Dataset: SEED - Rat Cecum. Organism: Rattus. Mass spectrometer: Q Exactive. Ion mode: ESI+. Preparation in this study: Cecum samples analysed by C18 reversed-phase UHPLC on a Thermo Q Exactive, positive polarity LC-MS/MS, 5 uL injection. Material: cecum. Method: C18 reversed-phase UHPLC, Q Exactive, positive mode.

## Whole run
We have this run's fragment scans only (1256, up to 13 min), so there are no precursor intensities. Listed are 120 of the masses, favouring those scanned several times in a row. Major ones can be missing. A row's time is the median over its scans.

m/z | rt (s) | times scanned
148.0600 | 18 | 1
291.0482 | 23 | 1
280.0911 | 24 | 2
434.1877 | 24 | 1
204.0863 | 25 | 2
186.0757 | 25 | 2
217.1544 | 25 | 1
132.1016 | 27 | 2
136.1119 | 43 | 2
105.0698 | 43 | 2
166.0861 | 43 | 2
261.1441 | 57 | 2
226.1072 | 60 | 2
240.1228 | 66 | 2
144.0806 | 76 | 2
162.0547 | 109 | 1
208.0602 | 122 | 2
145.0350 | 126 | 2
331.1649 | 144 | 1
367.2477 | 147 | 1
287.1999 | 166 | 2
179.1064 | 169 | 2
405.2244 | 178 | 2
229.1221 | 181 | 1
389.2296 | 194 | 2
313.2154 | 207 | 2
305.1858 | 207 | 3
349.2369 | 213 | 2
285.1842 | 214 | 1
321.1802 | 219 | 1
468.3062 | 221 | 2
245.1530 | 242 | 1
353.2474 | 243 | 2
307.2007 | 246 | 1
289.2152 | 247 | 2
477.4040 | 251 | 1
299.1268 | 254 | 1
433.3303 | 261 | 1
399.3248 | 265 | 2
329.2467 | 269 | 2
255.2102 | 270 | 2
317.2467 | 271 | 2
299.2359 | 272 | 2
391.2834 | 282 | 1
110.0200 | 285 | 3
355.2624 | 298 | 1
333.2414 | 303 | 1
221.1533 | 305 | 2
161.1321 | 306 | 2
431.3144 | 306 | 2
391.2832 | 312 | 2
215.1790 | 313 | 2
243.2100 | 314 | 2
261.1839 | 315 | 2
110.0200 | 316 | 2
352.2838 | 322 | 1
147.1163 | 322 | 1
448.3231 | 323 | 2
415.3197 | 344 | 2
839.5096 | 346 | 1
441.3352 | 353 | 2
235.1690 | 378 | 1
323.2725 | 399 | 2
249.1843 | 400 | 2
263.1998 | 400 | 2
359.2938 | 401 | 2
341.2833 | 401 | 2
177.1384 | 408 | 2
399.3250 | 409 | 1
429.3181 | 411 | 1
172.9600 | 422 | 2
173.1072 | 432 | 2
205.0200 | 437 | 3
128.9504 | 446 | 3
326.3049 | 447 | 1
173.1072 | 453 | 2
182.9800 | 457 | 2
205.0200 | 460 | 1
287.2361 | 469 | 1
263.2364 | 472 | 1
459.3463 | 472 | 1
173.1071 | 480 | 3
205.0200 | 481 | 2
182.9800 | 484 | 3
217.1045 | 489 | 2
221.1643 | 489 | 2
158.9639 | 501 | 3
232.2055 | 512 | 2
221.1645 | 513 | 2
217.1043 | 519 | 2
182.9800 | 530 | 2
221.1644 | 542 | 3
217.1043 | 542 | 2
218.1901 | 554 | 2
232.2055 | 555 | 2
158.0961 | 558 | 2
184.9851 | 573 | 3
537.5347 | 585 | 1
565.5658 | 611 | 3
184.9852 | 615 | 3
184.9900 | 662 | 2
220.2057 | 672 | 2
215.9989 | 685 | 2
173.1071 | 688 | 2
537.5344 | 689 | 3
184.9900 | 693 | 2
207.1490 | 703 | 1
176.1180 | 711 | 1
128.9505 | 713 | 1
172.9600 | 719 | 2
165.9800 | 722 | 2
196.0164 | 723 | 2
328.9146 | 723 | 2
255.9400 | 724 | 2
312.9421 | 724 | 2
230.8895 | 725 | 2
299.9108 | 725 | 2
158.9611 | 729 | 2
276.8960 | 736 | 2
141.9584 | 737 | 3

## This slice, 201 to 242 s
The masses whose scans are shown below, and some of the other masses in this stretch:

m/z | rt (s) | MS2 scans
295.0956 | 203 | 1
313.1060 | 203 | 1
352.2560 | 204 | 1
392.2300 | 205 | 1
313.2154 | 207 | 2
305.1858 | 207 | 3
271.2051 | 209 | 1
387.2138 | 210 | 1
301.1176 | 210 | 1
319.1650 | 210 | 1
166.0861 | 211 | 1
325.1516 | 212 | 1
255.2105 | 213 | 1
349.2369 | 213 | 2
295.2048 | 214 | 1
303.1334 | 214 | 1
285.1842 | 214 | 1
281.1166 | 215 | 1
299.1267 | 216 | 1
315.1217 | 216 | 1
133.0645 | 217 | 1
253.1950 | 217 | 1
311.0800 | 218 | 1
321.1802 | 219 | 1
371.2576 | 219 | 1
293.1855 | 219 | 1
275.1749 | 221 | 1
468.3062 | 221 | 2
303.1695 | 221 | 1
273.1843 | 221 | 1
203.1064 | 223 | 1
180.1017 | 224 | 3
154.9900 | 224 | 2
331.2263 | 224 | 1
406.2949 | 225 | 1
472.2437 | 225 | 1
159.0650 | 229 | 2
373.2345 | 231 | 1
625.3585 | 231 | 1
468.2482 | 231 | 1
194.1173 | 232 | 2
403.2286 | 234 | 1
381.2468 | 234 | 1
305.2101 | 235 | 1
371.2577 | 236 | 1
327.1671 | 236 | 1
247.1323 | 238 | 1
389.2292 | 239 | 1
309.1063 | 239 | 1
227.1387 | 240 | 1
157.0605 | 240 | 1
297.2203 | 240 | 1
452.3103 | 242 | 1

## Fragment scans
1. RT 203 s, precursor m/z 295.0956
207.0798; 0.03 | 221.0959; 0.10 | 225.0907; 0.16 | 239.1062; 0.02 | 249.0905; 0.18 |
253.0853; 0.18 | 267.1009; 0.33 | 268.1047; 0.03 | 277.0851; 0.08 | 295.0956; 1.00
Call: Ion formula C18H15O4+; adduct and structure open. Estimated probability 1.00.
Annotated peaks:
207.0798 C15H11O+ (C3H4O3 lost)
221.0959 C16H13O+ (C2H2O3 lost)
225.0907 C15H13O2+ (C3H2O2 lost)
239.1062 C16H15O2+ (C2O2 lost)
249.0905 C17H13O2+ (CH2O2 lost)
253.0853 C16H13O3+ (C2H2O lost)
267.1009 C17H15O3+ (CO lost)
277.0851 C18H13O3+ (H2O lost)
295.0956 C18H15O4+ (precursor)

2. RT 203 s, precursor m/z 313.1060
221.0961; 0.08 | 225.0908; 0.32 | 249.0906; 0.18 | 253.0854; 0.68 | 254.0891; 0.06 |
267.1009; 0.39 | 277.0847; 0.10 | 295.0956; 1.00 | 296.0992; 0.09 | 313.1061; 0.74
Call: C18H17O5+; most likely C18H16O5 as [M+H]+. No structure assigned. Estimated probability 0.90.
Annotated peaks:
221.0961 C16H13O+ (C2H4O4 lost)
225.0908 C15H13O2+ (C3H4O3 lost)
249.0906 C17H13O2+ (CH2O2 + H2O lost)
253.0854 C16H13O3+ (C2H4O2 lost)
267.1009 C17H15O3+ (CH2O2 lost)
277.0847 C18H13O3+ (2 H2O lost)
295.0956 C18H15O4+ (H2O lost)
313.1061 C18H17O5+ (precursor)

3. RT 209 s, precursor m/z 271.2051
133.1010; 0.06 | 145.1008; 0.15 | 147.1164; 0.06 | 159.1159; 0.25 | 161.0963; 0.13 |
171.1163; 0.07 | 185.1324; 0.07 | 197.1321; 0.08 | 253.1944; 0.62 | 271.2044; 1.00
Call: Ion formula C19H27O+; adduct and structure open. Estimated probability 1.00.
Annotated peaks:
133.1010 C10H13+
145.1008 C11H13+
147.1164 C11H15+
159.1159 C12H15+
161.0963 C11H13O+
171.1163 C13H15+
185.1324 C14H17+ (C5H10O lost)
197.1321 C15H17+ (C4H10O lost)
253.1944 C19H25+ (H2O lost)
271.2044 C19H27O+ (precursor)

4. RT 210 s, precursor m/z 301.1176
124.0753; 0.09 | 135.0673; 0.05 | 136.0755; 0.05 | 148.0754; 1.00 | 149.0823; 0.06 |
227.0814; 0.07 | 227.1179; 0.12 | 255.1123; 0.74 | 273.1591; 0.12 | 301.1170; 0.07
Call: C16H17N2O4+; most likely C16H16N2O4 as [M+H]+. No structure assigned. Estimated probability 0.89.
Annotated peaks:
124.0753 C7H10NO+
136.0755 C8H10NO+
148.0754 C9H10NO+
227.0814 C13H11N2O2+ (C3H6O2 lost)
227.1179 C14H15N2O+ (C2H2O3 lost)
255.1123 C15H15N2O2+ (CH2O2 lost)
301.1170 C16H17N2O4+ (precursor)

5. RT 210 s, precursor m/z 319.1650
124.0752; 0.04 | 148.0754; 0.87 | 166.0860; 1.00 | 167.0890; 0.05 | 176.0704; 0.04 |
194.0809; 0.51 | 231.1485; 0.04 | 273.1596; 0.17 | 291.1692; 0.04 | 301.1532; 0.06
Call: C17H23N2O4+; most likely C17H22N2O4 as [M+H]+. No structure assigned. Estimated probability 0.86.
Annotated peaks:
124.0752 C7H10NO+
148.0754 C9H10NO+
166.0860 C9H12NO2+
194.0809 C10H12NO3+
231.1485 C14H19N2O+ (C3H4O3 lost)
273.1596 C16H21N2O2+ (CH2O2 lost)
291.1692 C16H23N2O3+ (CO lost)
301.1532 C17H21N2O3+ (H2O lost)

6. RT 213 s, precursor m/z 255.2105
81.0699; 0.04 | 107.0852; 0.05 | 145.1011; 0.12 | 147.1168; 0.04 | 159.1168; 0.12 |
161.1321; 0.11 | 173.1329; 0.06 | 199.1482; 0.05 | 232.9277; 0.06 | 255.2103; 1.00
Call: Ion formula C19H27+; adduct and structure open. Estimated probability 1.00.
Possible structures for C19H30O2 [M+H-2H2O]+ (probability):
0.07 CC12C=CCC1C1C(O)CC3CC(O)CCC3(C)C1CC2
0.05 CC12C=CC3C(CCC4CC(O)CCC43C)C1CCC2O
0.03 Cetadiol, CC12CCC3C(CC=C4CC(O)CCC43C)C1CC(O)C2
0.85 something else
Annotated peaks:
81.0699 C6H9+
107.0852 C8H11+
145.1011 C11H13+
147.1168 C11H15+
159.1168 C12H15+ (C7H12 lost)
161.1321 C12H17+ (C7H10 lost)
173.1329 C13H17+ (C6H10 lost)
199.1482 C15H19+ (C4H8 lost)
255.2103 C19H27+ (precursor)

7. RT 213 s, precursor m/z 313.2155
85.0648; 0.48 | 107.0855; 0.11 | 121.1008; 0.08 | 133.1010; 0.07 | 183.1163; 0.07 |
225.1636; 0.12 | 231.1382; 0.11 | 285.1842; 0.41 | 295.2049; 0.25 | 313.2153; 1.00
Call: Ion formula C21H29O2+; adduct and structure open. Estimated probability 1.00.
Annotated peaks:
85.0648 C5H9O+
107.0855 C8H11+
121.1008 C9H13+
133.1010 C10H13+
183.1163 C14H15+
225.1636 C17H21+ (C4H8O2 lost)
231.1382 C15H19O2+ (C6H10 lost)
285.1842 C19H25O2+ (C2H4 lost)
295.2049 C21H27O+ (H2O lost)
313.2153 C21H29O2+ (precursor)

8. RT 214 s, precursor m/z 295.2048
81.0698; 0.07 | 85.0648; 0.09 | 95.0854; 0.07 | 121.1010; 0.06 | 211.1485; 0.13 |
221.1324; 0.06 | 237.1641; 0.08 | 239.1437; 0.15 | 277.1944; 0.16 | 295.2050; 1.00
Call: Ion formula C21H27O+; adduct and structure open. Estimated probability 0.99.
Annotated peaks:
81.0698 C6H9+
85.0648 C5H9O+
95.0854 C7H11+
121.1010 C9H13+
211.1485 C16H19+ (C5H8O lost)
221.1324 C17H17+ (C4H10O lost)
237.1641 C18H21+ (C3H6O lost)
277.1944 C21H25+ (H2O lost)
295.2050 C21H27O+ (precursor)

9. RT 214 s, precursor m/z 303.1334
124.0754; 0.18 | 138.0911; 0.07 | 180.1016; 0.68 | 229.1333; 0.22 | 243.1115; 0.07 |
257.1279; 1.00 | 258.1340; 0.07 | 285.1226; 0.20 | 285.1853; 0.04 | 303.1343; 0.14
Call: C16H19N2O4+; most likely C16H18N2O4 as [M+H]+. No structure assigned. Estimated probability 0.93.
Possible structures for C16H18N2O4 [M+H]+ (probability):
0.17 C=CC1=C(C)C(=CC2=C(C)C(CCC(=O)O)C(=O)N2)NC1=O
0.83 something else
Annotated peaks:
124.0754 C7H10NO+
138.0911 C8H12NO+
180.1016 C10H14NO2+
229.1333 C14H17N2O+ (C2H2O3 lost)
243.1115 C14H15N2O2+ (C2H4O2 lost)
257.1279 C15H17N2O2+ (CH2O2 lost)
285.1226 C16H17N2O3+ (H2O lost)
303.1343 C16H19N2O4+ (precursor)

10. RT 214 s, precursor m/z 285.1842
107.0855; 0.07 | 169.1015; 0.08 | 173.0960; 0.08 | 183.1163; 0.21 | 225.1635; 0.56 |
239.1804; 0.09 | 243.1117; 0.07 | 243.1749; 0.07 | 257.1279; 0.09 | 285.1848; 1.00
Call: Ion formula C19H25O2+; adduct and structure open. Estimated probability 1.00.
Annotated peaks:
107.0855 C8H11+
169.1015 C13H13+
173.0960 C12H13O+
183.1163 C14H15+
225.1635 C17H21+ (C2H4O2 lost)
285.1848 C19H25O2+ (precursor)

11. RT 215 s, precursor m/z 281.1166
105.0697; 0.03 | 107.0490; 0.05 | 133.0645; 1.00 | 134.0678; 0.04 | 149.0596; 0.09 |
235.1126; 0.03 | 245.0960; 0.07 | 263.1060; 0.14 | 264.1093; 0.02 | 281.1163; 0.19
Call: Ion formula C18H17O3+; adduct and structure open. Estimated probability 0.98.
Annotated peaks:
107.0490 C7H7O+
133.0645 C9H9O+
149.0596 C9H9O2+
245.0960 C18H13O+ (2 H2O lost)
263.1060 C18H15O2+ (H2O lost)
281.1163 C18H17O3+ (precursor)

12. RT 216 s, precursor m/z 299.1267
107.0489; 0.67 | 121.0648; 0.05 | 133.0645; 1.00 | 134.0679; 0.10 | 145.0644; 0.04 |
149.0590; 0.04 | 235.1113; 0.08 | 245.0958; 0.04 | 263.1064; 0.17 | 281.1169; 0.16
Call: Putatively Enterolactone (C18H18O4, [M+H]+): O=C1OCC(Cc2cccc(O)c2)C1Cc1cccc(O)c1.
Annotated peaks:
107.0489 C7H7O+ (*Cc1cccc(O)c1)
121.0648 C8H9O+
133.0645 C9H9O+
145.0644 C10H9O+
149.0590 C9H9O2+
235.1113 C17H15O+ (CH2O2 + H2O lost)
245.0958 C18H13O+ (3 H2O lost)
263.1064 C18H15O2+ (2 H2O lost)
281.1169 C18H17O3+ (H2O lost)

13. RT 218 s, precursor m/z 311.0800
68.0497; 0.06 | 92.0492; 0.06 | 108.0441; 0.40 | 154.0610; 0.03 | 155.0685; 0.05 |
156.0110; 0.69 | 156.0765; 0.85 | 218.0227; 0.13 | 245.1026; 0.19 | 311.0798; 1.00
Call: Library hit: Sulfadimethoxine; C12H14N4O4S; [M+H]+; COc1cc(NS(=O)(=O)c2ccc(N)cc2)nc(OC)n1. The spectrum does not separate it from Sulfadoxine (COc1ncnc(NS(=O)(=O)c2ccc(N)cc2)c1OC).
Annotated peaks:
92.0492 C6H6N+
108.0441 C6H6NO+
154.0610 C6H8N3O2+
156.0110 C6H6NO2S+
156.0765 C6H10N3O2+
218.0227 C6H8N3O4S+ (C6H7N lost)
245.1026 C12H13N4O2+ (H2O2S lost)
311.0798 C12H15N4O4S+ (precursor)

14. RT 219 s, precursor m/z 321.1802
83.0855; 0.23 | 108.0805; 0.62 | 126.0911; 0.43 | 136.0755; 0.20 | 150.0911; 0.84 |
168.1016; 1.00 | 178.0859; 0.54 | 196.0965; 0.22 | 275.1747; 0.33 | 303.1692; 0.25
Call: C17H25N2O4+; most likely C17H24N2O4 as [M+H]+. No structure assigned. Estimated probability 0.92.
Annotated peaks:
83.0855 C6H11+
108.0805 C7H10N+
126.0911 C7H12NO+
136.0755 C8H10NO+
150.0911 C9H12NO+
168.1016 C9H14NO2+
178.0859 C10H12NO2+
196.0965 C10H14NO3+
275.1747 C16H23N2O2+ (CH2O2 lost)
303.1692 C17H23N2O3+ (H2O lost)

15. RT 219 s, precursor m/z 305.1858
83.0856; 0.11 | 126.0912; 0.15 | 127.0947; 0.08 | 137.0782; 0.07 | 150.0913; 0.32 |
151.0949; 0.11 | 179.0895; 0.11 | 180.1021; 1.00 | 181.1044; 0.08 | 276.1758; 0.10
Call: Tentative composition C17H25N2O3+. This scan alone may not settle the call. Estimated probability 0.84.
Annotated peaks:
83.0856 C6H11+
126.0912 C7H12NO+
150.0913 C9H12NO+
180.1021 C10H14NO2+

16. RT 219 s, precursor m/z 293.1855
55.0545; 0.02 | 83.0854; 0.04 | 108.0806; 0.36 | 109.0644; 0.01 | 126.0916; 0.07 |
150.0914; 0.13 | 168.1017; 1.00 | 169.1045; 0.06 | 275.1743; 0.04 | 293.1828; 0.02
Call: Ion formula C16H25N2O3+; adduct and structure open. Estimated probability 0.98.
Annotated peaks:
83.0854 C6H11+
108.0806 C7H10N+
126.0916 C7H12NO+
150.0914 C9H12NO+
168.1017 C9H14NO2+
275.1743 C16H23N2O2+ (H2O lost)
293.1828 C16H25N2O3+ (precursor)

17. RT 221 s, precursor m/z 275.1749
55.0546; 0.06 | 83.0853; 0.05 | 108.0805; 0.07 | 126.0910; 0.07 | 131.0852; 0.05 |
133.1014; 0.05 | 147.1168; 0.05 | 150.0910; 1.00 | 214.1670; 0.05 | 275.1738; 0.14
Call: C16H23N2O2+; most likely C16H22N2O2 as [M+H]+. No structure assigned. Estimated probability 0.70.
Annotated peaks:
55.0546 C4H7+
83.0853 C6H11+
108.0805 C7H10N+
126.0910 C7H12NO+
131.0852 C10H11+
133.1014 C10H13+
147.1168 C11H15+
150.0910 C9H12NO+
275.1738 C16H23N2O2+ (precursor)

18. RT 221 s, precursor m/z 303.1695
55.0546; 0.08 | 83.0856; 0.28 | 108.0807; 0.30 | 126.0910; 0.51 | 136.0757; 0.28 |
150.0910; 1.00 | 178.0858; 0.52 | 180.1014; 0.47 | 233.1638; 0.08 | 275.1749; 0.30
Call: Elutes with scan 14, and the two masses fit one molecule, C17H24N2O4, as [M+H]+ there and [M+H-H2O]+ here. So this ion is probably C17H23N2O3+.
Annotated peaks:
55.0546 C4H7+
83.0856 C6H11+
108.0807 C7H10N+
126.0910 C7H12NO+
136.0757 C8H10NO+
150.0910 C9H12NO+
178.0858 C10H12NO2+
180.1014 C10H14NO2+
233.1638 C14H21N2O+ (C3H2O2 lost)
275.1749 C16H23N2O2+ (CO lost)

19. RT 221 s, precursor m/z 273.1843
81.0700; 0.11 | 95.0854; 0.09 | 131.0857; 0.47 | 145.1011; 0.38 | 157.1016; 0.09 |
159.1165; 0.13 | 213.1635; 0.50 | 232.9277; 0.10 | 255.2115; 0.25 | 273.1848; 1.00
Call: Ion formula C18H25O2+; adduct and structure open. Estimated probability 1.00.
Annotated peaks:
81.0700 C6H9+
95.0854 C7H11+
131.0857 C10H11+
145.1011 C11H13+
157.1016 C12H13+
159.1165 C12H15+
213.1635 C16H21+ (C2H4O2 lost)
273.1848 C18H25O2+ (precursor)

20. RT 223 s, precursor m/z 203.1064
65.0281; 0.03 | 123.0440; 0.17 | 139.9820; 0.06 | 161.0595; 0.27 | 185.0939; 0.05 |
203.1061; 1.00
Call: Ion formula C13H15O2+; adduct and structure open. Estimated probability 0.96.
Annotated peaks:
123.0440 C7H7O2+ (C6H8 lost)
161.0595 C10H9O2+ (C3H6 lost)
203.1061 C13H15O2+ (precursor)

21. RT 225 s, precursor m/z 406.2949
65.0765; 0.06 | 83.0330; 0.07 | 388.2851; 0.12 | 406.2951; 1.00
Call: Tentative composition C24H40NO4+.

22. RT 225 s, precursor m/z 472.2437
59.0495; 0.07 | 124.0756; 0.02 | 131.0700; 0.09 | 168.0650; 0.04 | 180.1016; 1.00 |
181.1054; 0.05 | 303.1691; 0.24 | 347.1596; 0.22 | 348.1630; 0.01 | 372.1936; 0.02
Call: Candidate ion formulas, none certain: C25H34N3O6+ 0.41. By mass alone: 131.0700 C6H11O3+, 59.0495 C3H7O+.

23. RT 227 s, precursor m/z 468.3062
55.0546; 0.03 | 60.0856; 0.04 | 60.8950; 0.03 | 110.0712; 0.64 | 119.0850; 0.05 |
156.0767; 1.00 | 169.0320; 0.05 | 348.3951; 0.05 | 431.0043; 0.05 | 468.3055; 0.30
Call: Tentative composition C24H42N3O6+. Estimated probability 0.50.
Possible structures for C24H41N3O6 [M+H]+ (probability):
0.12 CCCCCCCCC1OOC(CCCCCCCC(=O)NC(Cc2cnc[nH]2)C(=O)O)O1 (in silico)
0.88 something else
Annotated peaks:
110.0712 C5H8N3+
119.0850 C9H11+
156.0767 C6H10N3O2+
468.3055 C24H42N3O6+ (precursor)

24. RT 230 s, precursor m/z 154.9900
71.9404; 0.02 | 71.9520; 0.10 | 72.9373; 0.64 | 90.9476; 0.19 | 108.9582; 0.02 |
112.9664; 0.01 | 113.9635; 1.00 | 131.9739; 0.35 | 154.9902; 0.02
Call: Likely inorganic or metal-containing ion. Estimated probability 0.80.

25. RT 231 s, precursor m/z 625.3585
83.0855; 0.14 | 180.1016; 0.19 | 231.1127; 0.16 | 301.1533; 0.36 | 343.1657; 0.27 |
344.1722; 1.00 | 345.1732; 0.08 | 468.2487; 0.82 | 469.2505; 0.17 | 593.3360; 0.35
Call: C34H49N4O7+; most likely C34H48N4O7 as [M+H]+. No structure assigned. Estimated probability 0.98. Class: Tetrapyrroles and derivatives.
Annotated peaks:
83.0855 C6H11+
180.1016 C10H14NO2+
231.1127 C13H15N2O2+
301.1533 C17H21N2O3+
343.1657 C19H23N2O4+
344.1722 C19H24N2O4+•
468.2487 C26H34N3O5+

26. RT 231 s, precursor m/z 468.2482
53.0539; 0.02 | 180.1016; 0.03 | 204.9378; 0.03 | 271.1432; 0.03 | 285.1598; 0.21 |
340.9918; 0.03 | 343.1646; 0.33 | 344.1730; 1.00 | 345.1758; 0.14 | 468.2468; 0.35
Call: Candidate ion formulas, none certain: C26H34N3O5+ 0.56. The first would be C26H33N3O5 as [M+H]+. If C26H34N3O5+: fragments: 343.1646 C19H23N2O4+, 285.1598 C17H21N2O2+.

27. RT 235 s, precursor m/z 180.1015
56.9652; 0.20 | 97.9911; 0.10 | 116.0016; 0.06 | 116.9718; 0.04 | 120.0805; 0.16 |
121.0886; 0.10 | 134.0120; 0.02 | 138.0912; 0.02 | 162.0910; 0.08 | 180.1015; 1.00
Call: Ion formula C10H14NO2+; adduct and structure open.

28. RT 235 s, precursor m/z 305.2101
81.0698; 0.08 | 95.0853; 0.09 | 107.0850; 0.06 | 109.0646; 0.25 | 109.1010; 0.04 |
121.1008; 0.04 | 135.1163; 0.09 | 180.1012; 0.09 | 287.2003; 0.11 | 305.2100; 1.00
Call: C19H29O3+; most likely C19H28O3 as [M+H]+. No structure assigned. Estimated probability 0.79.
Possible structures for C19H28O3 [M+H]+ (probability):
0.07 CC12CCC(=O)C=C1CCC1C2CCC2(C)C1CCC2(O)O
0.05 CC1=CC(=O)CC2C1(C)CCC1CC(CC(=O)O)CCC12C
0.03 CC12CCC3C(CCC4=CC(=O)CCC43C)C1C(O)(O)CC2
0.85 something else
Annotated peaks:
81.0698 C6H9+
95.0853 C7H11+
107.0850 C8H11+
109.0646 C7H9O+
109.1010 C8H13+
121.1008 C9H13+
135.1163 C10H15+
287.2003 C19H27O2+ (H2O lost)
305.2100 C19H29O3+ (precursor)

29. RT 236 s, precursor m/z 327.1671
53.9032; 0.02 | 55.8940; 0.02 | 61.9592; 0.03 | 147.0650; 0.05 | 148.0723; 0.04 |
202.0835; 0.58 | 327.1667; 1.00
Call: Tentative composition C17H24N2NaO3+. Estimated probability 0.69.
Annotated peaks:
148.0723 C7H11NNaO+
202.0835 C10H13NNaO2+
327.1667 C17H24N2NaO3+ (precursor)

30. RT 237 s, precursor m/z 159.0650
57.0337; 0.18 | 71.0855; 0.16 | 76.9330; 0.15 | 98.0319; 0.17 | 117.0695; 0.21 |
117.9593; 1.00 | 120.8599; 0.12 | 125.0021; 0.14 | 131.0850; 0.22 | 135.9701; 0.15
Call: Tentative composition C7H11O4+. This scan alone may not settle the call.

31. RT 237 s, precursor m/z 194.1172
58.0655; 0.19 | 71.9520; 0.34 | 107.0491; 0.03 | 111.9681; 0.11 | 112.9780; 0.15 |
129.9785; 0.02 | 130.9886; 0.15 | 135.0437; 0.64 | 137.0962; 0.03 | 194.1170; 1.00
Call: C11H16NO2+; most likely C11H16NO2 as [M]+. No structure assigned. Estimated probability 0.81.
Possible structures for C11H16NO2 [M]+ (probability):
0.48 (4-carboxyphenyl)methyl-trimethylazanium, C[N+](C)(C)Cc1ccc(C(=O)O)cc1
0.03 (3-carboxyphenyl)methyl-trimethylazanium, C[N+](C)(C)Cc1cccc(C(=O)O)c1
0.49 something else
Annotated peaks:
58.0655 C3H8N+
107.0491 C7H7O+ (C4H9NO lost)
135.0437 C8H7O2+ (C3H9N lost)
137.0962 C9H13O+ (C2H3NO lost)
194.1170 C11H16NO2+ (precursor)

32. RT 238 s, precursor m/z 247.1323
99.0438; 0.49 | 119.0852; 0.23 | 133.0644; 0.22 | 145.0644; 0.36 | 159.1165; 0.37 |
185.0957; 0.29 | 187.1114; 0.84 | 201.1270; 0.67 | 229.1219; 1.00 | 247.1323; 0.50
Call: Ion formula C15H19O3+; adduct and structure open. Estimated probability 1.00.
Annotated peaks:
99.0438 C5H7O2+
119.0852 C9H11+
133.0644 C9H9O+
145.0644 C10H9O+
159.1165 C12H15+ (C3H4O3 lost)
185.0957 C13H13O+ (C2H6O2 lost)
187.1114 C13H15O+ (C2H4O2 lost)
201.1270 C14H17O+ (CH2O2 lost)
229.1219 C15H17O2+ (H2O lost)
247.1323 C15H19O3+ (precursor)

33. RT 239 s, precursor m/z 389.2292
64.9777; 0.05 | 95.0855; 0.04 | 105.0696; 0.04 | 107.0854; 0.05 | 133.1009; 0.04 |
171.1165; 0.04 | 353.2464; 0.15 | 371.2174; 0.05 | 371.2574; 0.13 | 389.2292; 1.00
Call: C21H34NaO5+; most likely C21H34O5 as [M+Na]+. No structure assigned.

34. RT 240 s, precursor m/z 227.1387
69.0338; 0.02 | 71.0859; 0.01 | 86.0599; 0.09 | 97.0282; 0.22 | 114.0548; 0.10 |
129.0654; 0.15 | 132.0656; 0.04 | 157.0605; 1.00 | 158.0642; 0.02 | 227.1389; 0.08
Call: C11H19N2O3+; most likely C11H18N2O3 as [M+H]+. No structure assigned. Estimated probability 0.98. Class: Azolidines.
Annotated peaks:
86.0599 C4H8NO+
97.0282 C5H5O2+
114.0548 C5H8NO2+
129.0654 C5H9N2O2+ (C6H10O lost)
132.0656 C5H10NO3+ (C6H9N lost)
157.0605 C6H9N2O3+ (C5H10 lost)
227.1389 C11H19N2O3+ (precursor)

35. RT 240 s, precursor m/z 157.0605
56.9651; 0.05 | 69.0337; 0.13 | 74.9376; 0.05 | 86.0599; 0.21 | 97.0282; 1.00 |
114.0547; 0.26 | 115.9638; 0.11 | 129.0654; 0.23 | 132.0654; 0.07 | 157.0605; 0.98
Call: Ion formula C6H9N2O3+; adduct and structure open. Estimated probability 1.00. Class: Diazines. Possibly formed in the source.
Annotated peaks:
69.0337 C4H5O+ (C2H4N2O2 lost)
86.0599 C4H8NO+ (C2HNO2 lost)
97.0282 C5H5O2+ (CH4N2O lost)
114.0547 C5H8NO2+ (HNCO lost)
129.0654 C5H9N2O2+ (CO lost)
157.0605 C6H9N2O3+ (precursor)

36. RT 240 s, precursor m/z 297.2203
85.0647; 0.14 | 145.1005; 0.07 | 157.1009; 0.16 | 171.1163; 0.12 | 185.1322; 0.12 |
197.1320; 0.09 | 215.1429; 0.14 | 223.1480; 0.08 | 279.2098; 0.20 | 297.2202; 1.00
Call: Ion formula C21H29O+; adduct and structure open. Estimated probability 0.96.
Annotated peaks:
85.0647 C5H9O+
145.1005 C11H13+
157.1009 C12H13+
171.1163 C13H15+
185.1322 C14H17+
197.1320 C15H17+
215.1429 C15H19O+ (C6H10 lost)
223.1480 C17H19+ (C4H10O lost)
279.2098 C21H27+ (H2O lost)
297.2202 C21H29O+ (precursor)

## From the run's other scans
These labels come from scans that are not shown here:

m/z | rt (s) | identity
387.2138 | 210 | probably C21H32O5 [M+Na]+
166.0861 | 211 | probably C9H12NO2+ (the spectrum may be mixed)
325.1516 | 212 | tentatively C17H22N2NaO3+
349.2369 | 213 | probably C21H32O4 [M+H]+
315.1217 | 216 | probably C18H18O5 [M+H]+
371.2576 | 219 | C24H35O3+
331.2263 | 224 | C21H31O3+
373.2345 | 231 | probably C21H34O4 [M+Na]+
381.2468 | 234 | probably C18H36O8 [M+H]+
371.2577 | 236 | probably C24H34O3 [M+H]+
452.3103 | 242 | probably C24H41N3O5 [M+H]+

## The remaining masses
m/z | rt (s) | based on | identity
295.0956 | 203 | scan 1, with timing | probably [M+H-H2O]+ of the molecule that gives 313.1060 (C18H16O5)
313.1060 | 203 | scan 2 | probably C18H16O5 [M+H]+
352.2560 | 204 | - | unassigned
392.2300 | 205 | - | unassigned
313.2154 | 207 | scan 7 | C21H29O2+
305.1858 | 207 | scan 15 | tentatively C17H25N2O3+
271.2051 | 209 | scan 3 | C19H27O+
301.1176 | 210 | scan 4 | probably C16H16N2O4 [M+H]+
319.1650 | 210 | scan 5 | probably C17H22N2O4 [M+H]+
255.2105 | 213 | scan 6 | C19H27+
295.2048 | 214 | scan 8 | C21H27O+
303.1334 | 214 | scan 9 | probably C16H18N2O4 [M+H]+
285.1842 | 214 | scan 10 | C19H25O2+
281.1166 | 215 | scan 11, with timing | probably [M+H-H2O]+ of the molecule that gives 299.1267 (putatively Enterolactone)
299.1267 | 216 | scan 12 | putatively Enterolactone, C18H18O4 [M+H]+
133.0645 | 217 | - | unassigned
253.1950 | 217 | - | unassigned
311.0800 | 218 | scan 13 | putatively Sulfadimethoxine or an isomer, C12H14N4O4S [M+H]+, often an added standard
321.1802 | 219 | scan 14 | probably C17H24N2O4 [M+H]+
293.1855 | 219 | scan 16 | C16H25N2O3+
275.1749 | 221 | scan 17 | probably C16H22N2O2 [M+H]+
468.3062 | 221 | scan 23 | tentatively C24H42N3O6+
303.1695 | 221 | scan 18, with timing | probably [M+H-H2O]+ of the molecule that gives 321.1802 (C17H24N2O4)
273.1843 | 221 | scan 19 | C18H25O2+
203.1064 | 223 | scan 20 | C13H15O2+
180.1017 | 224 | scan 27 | probably C10H14NO2+
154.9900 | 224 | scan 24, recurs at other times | probably an inorganic or metal-containing ion (perhaps background, or a peak's tail)
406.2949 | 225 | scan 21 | tentatively C24H40NO4+
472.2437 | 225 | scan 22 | unassigned
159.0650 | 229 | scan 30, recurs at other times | tentatively C7H11O4+ (perhaps background, or a peak's tail)
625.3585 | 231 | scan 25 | probably C34H48N4O7 [M+H]+
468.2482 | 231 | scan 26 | unassigned
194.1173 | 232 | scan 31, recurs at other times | probably C11H16NO2 [M]+ (perhaps background, or a peak's tail)
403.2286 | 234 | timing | probably [M+Na]+ of the molecule that gives 381.2468 (C18H36O8)
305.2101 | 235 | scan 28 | probably C19H28O3 [M+H]+
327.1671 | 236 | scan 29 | tentatively C17H24N2NaO3+
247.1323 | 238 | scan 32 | C15H19O3+
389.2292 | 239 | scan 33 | probably C21H34O5 [M+Na]+
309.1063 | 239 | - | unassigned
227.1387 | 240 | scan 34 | probably C11H18N2O3 [M+H]+
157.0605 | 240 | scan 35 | C6H9N2O3+
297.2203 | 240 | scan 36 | C21H29O+

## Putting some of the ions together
- At 203 s, 2 masses probably come from one molecule, C18H16O5: 313.1060 [M+H]+ and 295.0956 [M+H-H2O]+.
- At 216 s, 2 masses probably come from one molecule, putatively Enterolactone (C18H18O4): 299.1267 [M+H]+ and 281.1166 [M+H-H2O]+.
- At 219 s, 2 masses probably come from one molecule, C17H24N2O4: 321.1802 [M+H]+ and 303.1695 [M+H-H2O]+.
- At 234 s, 2 masses probably come from one molecule, C18H36O8: 381.2468 [M+H]+ and 403.2286 [M+Na]+.